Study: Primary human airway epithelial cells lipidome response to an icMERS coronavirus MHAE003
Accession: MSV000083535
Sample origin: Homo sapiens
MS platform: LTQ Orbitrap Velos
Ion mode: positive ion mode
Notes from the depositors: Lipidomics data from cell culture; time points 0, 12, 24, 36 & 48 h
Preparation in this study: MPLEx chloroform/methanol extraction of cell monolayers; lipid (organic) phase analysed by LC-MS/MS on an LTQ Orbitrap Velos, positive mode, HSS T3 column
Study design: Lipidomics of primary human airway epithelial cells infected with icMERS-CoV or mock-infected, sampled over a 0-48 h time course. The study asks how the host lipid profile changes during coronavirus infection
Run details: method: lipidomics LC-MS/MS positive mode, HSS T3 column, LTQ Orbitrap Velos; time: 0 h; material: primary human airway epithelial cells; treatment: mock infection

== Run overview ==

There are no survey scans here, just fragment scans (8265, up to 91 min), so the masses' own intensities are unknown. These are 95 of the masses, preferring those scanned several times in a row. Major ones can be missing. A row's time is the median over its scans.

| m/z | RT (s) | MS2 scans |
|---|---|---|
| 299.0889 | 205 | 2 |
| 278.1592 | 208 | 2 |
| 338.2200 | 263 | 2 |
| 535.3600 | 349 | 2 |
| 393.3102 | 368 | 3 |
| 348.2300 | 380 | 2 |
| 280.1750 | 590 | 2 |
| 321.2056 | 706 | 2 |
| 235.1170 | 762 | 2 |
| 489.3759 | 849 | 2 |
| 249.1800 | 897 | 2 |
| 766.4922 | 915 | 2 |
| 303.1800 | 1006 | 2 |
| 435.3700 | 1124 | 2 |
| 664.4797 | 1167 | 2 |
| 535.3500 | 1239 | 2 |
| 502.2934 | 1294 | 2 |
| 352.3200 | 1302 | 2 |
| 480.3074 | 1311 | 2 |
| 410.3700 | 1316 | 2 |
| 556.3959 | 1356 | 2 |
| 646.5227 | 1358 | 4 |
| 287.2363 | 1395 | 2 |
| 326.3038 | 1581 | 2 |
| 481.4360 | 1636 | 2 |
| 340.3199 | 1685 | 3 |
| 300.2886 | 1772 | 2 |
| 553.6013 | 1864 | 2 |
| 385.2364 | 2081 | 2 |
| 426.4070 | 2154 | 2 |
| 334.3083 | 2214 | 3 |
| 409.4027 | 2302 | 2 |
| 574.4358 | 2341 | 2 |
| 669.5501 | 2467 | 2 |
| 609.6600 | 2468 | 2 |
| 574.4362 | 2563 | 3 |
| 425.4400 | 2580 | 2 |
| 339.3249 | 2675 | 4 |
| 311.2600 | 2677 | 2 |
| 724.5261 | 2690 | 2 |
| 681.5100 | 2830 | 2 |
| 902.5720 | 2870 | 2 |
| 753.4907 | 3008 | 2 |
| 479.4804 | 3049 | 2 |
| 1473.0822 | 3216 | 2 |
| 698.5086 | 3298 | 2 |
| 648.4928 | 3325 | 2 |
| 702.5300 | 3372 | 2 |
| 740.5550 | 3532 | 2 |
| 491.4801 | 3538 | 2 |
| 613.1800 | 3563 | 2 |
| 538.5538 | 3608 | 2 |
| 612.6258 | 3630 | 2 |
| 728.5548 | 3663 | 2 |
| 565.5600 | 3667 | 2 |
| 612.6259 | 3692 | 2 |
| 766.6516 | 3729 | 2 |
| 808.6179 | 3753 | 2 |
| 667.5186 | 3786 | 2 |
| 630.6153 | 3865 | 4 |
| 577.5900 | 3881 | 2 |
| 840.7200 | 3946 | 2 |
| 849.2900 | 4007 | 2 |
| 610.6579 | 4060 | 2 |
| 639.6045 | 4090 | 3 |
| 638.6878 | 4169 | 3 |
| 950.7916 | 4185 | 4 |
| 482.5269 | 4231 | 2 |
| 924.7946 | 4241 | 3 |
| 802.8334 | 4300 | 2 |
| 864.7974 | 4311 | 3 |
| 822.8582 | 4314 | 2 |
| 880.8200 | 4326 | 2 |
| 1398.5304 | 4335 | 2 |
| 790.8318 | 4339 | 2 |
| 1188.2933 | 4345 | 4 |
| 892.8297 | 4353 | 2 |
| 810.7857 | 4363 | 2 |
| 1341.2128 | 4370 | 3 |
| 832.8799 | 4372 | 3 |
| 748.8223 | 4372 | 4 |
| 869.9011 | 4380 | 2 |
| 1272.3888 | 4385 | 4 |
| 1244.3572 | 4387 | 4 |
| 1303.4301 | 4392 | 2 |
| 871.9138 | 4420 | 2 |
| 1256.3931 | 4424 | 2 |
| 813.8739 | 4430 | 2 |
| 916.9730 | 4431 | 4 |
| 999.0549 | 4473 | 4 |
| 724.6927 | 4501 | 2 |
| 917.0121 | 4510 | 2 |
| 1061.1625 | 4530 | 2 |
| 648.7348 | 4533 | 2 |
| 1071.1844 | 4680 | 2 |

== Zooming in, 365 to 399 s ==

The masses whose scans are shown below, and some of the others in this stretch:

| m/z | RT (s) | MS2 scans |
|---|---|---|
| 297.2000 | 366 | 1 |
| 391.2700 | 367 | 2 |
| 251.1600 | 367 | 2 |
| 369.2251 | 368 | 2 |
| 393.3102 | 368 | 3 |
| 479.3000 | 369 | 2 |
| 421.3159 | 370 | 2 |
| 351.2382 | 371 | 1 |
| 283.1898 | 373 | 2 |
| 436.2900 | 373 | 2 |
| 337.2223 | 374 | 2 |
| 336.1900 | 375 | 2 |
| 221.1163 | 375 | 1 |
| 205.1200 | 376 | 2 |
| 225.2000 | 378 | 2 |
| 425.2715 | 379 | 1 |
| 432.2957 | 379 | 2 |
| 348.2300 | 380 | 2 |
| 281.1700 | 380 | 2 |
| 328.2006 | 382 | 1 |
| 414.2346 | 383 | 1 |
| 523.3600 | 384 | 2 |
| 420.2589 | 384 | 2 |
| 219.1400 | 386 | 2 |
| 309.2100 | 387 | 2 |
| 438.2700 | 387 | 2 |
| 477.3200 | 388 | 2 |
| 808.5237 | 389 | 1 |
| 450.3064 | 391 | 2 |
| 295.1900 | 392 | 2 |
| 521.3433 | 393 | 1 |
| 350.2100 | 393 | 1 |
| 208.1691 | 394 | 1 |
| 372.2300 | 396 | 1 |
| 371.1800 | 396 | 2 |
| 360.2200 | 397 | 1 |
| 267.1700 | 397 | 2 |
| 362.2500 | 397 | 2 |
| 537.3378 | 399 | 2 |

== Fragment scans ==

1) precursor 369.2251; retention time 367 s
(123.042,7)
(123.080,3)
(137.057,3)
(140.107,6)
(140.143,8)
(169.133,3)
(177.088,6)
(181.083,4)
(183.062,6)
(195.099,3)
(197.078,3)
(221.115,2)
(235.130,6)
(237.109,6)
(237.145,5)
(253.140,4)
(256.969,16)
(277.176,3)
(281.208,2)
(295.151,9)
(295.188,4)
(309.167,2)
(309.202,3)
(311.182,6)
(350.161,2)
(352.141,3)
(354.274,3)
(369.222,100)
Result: Low-mass fragments fit 140.143 C9H18N+, 123.080 C8H11O+. No confident formula. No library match.

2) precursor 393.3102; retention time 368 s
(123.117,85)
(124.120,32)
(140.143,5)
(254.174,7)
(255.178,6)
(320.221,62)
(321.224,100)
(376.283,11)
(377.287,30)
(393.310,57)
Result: Tentative composition C23H41N2O3+.

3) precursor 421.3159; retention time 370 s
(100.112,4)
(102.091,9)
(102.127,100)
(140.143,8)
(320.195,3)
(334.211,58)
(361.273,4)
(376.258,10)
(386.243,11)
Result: Low-mass fragments fit 140.143 C9H18N+, 102.127 C6H16N+. Tentative formulas, best first: C23H41N4O3+ 0.32. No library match.

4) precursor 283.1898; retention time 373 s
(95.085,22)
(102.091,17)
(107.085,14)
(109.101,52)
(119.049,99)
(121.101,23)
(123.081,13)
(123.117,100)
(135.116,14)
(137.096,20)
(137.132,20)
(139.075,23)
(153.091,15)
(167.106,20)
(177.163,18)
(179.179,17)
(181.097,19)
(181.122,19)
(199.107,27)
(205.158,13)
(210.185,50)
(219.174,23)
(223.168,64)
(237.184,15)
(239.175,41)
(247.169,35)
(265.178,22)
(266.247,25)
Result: Ion C16H27O4+, likely [M+H]+ of C16H26O4; structure open. Estimated probability 0.77.
Fragment ions:
265.178 C16H25O3+ loss of H2O
247.169 C16H23O2+ loss of 2 H2O
237.184 C15H25O2+ loss of CH2O2
223.168 C14H23O2+ loss of C2H4O2
219.174 C15H23O+ loss of CH2O2 + H2O
205.158 C14H21O+ loss of C2H6O3
181.122 C11H17O2+ loss of C5H10O2
179.179 C13H23+ loss of C3H4O4
177.163 C13H21+ loss of C3H6O4
167.106 C10H15O2+ loss of C6H12O2
153.091 C9H13O2+ loss of C7H14O2
139.075 C8H11O2+ loss of C8H16O2
137.132 C10H17+ loss of C6H10O4
137.096 C9H13O+ loss of C7H14O3
135.116 C10H15+ loss of C6H12O4
123.117 C9H15+ loss of C7H12O4
123.081 C8H11O+ loss of C8H16O3
121.101 C9H13+ loss of C7H14O4
119.049 C8H7O+
109.101 C8H13+ loss of C8H14O4
107.085 C8H11+ loss of C8H16O4
95.085 C7H11+ loss of C9H16O4

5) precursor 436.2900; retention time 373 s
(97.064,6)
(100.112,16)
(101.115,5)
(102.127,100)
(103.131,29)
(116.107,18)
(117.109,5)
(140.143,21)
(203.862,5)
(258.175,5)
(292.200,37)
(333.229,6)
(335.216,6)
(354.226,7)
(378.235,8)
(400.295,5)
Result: Low-mass fragments fit 140.143 C9H18N+, 102.127 C6H16N+, 100.112 C6H14N+. No confident formula. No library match.

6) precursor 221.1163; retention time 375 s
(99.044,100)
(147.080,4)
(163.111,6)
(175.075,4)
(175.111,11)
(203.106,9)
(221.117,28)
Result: Composition C13H17O3+; not identified further. Estimated probability 1.00.
Fragment ions:
221.117 C13H17O3+ (precursor)
203.106 C13H15O2+ loss of H2O
175.111 C12H15O+ loss of CH2O2
175.075 C11H11O2+ loss of C2H6O
163.111 C11H15O+ loss of C2H2O2
147.080 C10H11O+ loss of C3H6O2
99.044 C5H7O2+ loss of C8H10O

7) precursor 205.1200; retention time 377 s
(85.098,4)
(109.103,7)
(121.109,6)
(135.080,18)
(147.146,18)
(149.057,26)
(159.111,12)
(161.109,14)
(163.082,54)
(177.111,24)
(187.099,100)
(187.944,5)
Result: Composition C13H17O2+; not identified further. This scan alone may not settle the call. Some main peaks are unassigned, so the spectrum may be mixed.

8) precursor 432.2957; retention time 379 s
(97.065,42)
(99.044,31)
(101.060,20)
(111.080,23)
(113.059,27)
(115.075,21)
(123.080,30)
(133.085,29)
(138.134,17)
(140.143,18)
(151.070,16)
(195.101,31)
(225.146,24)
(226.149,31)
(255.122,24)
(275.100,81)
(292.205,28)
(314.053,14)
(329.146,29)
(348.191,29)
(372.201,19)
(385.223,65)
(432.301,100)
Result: Low-mass fragments fit 140.143 C9H18N+, 101.060 C5H9O2+. No confident formula. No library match.

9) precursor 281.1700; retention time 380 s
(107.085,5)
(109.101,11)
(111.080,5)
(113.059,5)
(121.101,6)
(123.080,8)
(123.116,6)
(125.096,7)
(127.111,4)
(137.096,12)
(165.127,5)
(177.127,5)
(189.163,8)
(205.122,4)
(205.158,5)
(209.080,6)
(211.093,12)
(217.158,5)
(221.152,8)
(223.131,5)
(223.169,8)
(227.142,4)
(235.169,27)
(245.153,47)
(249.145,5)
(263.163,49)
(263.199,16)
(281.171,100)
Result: Losses from the precursor: CH4O to 249.145. Low-mass fragments fit 123.116 C9H15+, 121.101 C9H13+. No confident formula. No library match.

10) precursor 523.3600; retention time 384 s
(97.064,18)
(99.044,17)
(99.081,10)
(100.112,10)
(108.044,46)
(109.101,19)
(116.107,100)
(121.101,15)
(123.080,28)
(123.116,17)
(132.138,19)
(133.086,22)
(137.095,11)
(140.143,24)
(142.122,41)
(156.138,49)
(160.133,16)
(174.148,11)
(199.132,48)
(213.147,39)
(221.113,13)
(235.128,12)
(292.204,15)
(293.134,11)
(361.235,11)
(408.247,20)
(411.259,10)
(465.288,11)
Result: Low-mass fragments fit 140.143 C9H18N+, 132.138 C7H18NO+, 123.116 C9H15+, 121.101 C9H13+, 109.101 C8H13+, 100.112 C6H14N+, 99.081 C6H11O+. No confident formula. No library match.

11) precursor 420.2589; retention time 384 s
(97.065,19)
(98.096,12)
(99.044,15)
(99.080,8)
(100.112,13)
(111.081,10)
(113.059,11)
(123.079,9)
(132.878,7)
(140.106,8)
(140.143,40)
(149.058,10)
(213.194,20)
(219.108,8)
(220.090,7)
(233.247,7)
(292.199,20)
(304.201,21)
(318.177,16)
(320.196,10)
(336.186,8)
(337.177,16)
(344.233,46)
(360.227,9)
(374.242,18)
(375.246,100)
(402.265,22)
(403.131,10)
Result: Low-mass fragments fit 140.143 C9H18N+, 111.081 C7H11O+, 100.112 C6H14N+, 98.096 C6H12N+. No confident formula. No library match.

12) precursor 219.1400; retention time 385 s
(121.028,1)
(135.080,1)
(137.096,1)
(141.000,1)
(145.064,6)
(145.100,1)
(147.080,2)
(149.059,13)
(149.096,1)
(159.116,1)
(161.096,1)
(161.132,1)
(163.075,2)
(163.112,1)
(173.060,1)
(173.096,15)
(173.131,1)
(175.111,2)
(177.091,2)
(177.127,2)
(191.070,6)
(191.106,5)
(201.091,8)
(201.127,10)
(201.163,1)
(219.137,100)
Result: No confident formula. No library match.

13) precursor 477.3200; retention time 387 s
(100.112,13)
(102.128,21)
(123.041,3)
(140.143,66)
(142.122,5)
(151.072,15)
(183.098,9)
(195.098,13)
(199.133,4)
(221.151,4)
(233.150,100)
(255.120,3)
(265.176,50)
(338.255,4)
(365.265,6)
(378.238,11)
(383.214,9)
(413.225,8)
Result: Low-mass fragments fit 140.143 C9H18N+, 102.128 C6H16N+, 100.112 C6H14N+. No confident formula. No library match.

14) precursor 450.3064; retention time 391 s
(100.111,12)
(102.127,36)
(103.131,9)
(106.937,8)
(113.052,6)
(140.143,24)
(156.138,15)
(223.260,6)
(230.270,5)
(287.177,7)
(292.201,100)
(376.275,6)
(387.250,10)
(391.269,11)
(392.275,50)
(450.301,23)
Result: Low-mass fragments fit 140.143 C9H18N+, 102.127 C6H16N+, 100.111 C6H14N+. No confident formula. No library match.

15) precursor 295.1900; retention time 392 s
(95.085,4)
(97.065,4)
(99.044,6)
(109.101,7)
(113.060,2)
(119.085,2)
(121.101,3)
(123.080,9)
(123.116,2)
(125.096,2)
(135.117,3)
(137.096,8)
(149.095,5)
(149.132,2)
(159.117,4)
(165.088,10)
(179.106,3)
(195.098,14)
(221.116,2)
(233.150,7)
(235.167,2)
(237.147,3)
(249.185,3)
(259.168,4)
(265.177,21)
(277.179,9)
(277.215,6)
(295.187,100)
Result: Losses from the precursor: H2O to 277.179, CH2O2 to 249.185, C6H10O4 to 149.132. Low-mass fragments fit 159.117 C12H15+, 149.132 C11H17+, 135.117 C10H15+, 123.116 C9H15+, 121.101 C9H13+, 119.085 C9H11+, 113.060 C6H9O2+, 109.101 C8H13+, 95.085 C7H11+. No confident formula. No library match.

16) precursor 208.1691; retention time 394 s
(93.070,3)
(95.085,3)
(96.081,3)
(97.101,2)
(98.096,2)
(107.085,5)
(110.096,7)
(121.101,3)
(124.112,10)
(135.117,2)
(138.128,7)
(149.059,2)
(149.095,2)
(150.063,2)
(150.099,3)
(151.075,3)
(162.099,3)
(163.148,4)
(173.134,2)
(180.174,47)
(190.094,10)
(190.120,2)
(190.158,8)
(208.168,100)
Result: Composition C13H22NO+; not identified further. Estimated probability 0.93.
Fragment ions:
208.168 C13H22NO+ (precursor)
190.158 C13H20N+ loss of H2O
180.174 C12H22N+ loss of CO
163.148 C12H19+ loss of CH3NO
149.095 C10H13O+ loss of C3H9N
138.128 C9H16N+ loss of C4H6O
135.117 C10H15+ loss of C3H7NO
124.112 C8H14N+ loss of C5H8O
121.101 C9H13+ loss of C4H9NO
110.096 C7H12N+ loss of C6H10O
107.085 C8H11+ loss of C5H11NO
96.081 C6H10N+ loss of C7H12O
95.085 C7H11+ loss of C6H11NO
93.070 C7H9+ loss of C6H13NO

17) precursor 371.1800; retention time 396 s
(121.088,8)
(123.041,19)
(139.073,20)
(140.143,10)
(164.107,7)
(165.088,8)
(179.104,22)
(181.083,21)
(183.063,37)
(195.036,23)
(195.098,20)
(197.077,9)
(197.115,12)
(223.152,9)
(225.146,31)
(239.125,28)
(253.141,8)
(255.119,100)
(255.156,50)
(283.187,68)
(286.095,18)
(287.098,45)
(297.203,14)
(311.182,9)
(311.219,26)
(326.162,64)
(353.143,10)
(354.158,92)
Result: Likely metal adduct ion. Estimated probability 0.50.

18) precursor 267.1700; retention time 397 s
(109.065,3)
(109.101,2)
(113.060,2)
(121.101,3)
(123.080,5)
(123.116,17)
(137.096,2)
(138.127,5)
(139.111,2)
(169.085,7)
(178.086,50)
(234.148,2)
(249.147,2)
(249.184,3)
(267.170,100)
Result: Ion C14H23N2O3+, likely [M+H]+ of C14H22N2O3; structure open. Estimated probability 0.79.
Fragment ions:
267.170 C14H23N2O3+ (precursor)
178.086 C10H12NO2+ loss of C4H11NO
169.085 C9H13O3+ loss of C5H10N2
139.111 C9H15O+ loss of C5H8N2O2
138.127 C9H16N+ loss of C5H7NO3
123.116 C9H15+ loss of C5H8N2O3
123.080 C8H11O+ loss of C6H12N2O2
121.101 C9H13+ loss of C5H10N2O3
109.065 C7H9O+ loss of C7H14N2O2
Possible structures for C14H22N2O3 [M+H]+ (probability):
CC1(C)CC(NC(=O)c2ccco2)CC(C)(C)N1O: 22%
CC1(C)CC(N2CC(=O)C=CC2=O)CC(C)(C)N1O: 7%
none of these: 71%

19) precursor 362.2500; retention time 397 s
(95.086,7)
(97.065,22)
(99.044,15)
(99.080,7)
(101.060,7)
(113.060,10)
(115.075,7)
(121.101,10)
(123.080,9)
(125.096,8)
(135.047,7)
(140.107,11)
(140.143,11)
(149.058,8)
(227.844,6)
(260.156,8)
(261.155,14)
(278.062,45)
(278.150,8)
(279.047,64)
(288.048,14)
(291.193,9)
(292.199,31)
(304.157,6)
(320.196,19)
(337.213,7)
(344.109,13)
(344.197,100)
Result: Low-mass fragments fit 140.143 C9H18N+, 125.096 C8H13O+, 121.101 C9H13+, 113.060 C6H9O2+, 101.060 C5H9O2+, 99.080 C6H11O+, 95.086 C7H11+. No confident formula. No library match.

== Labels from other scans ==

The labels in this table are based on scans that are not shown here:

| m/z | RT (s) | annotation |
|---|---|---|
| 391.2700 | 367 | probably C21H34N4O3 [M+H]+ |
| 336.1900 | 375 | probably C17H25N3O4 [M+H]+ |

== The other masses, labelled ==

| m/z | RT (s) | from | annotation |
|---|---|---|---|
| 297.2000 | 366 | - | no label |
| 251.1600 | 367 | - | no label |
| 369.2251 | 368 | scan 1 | no label |
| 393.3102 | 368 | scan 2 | tentatively C23H41N2O3+ |
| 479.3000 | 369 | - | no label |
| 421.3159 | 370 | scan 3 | no label |
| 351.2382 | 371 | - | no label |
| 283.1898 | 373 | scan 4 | probably C16H26O4 [M+H]+ |
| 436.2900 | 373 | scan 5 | no label |
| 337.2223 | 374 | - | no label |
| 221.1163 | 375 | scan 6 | C13H17O3+ |
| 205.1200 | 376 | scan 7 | probably C13H17O2+ (the spectrum may be mixed) |
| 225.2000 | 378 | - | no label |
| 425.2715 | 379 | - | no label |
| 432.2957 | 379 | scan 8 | no label |
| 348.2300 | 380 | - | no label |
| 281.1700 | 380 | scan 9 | no label |
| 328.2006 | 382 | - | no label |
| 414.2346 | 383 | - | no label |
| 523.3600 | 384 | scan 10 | no label |
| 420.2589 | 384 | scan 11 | no label |
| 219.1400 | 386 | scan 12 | no label |
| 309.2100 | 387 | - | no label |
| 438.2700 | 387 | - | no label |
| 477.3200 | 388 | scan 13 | no label |
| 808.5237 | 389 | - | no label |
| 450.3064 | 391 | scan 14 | no label |
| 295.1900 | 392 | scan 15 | no label |
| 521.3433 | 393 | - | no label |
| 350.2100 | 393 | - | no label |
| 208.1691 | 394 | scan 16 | C13H22NO+ |
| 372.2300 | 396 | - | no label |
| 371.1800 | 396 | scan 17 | probably a metal adduct ion |
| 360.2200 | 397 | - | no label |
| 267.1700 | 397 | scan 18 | probably C14H22N2O3 [M+H]+ |
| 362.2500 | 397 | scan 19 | no label |
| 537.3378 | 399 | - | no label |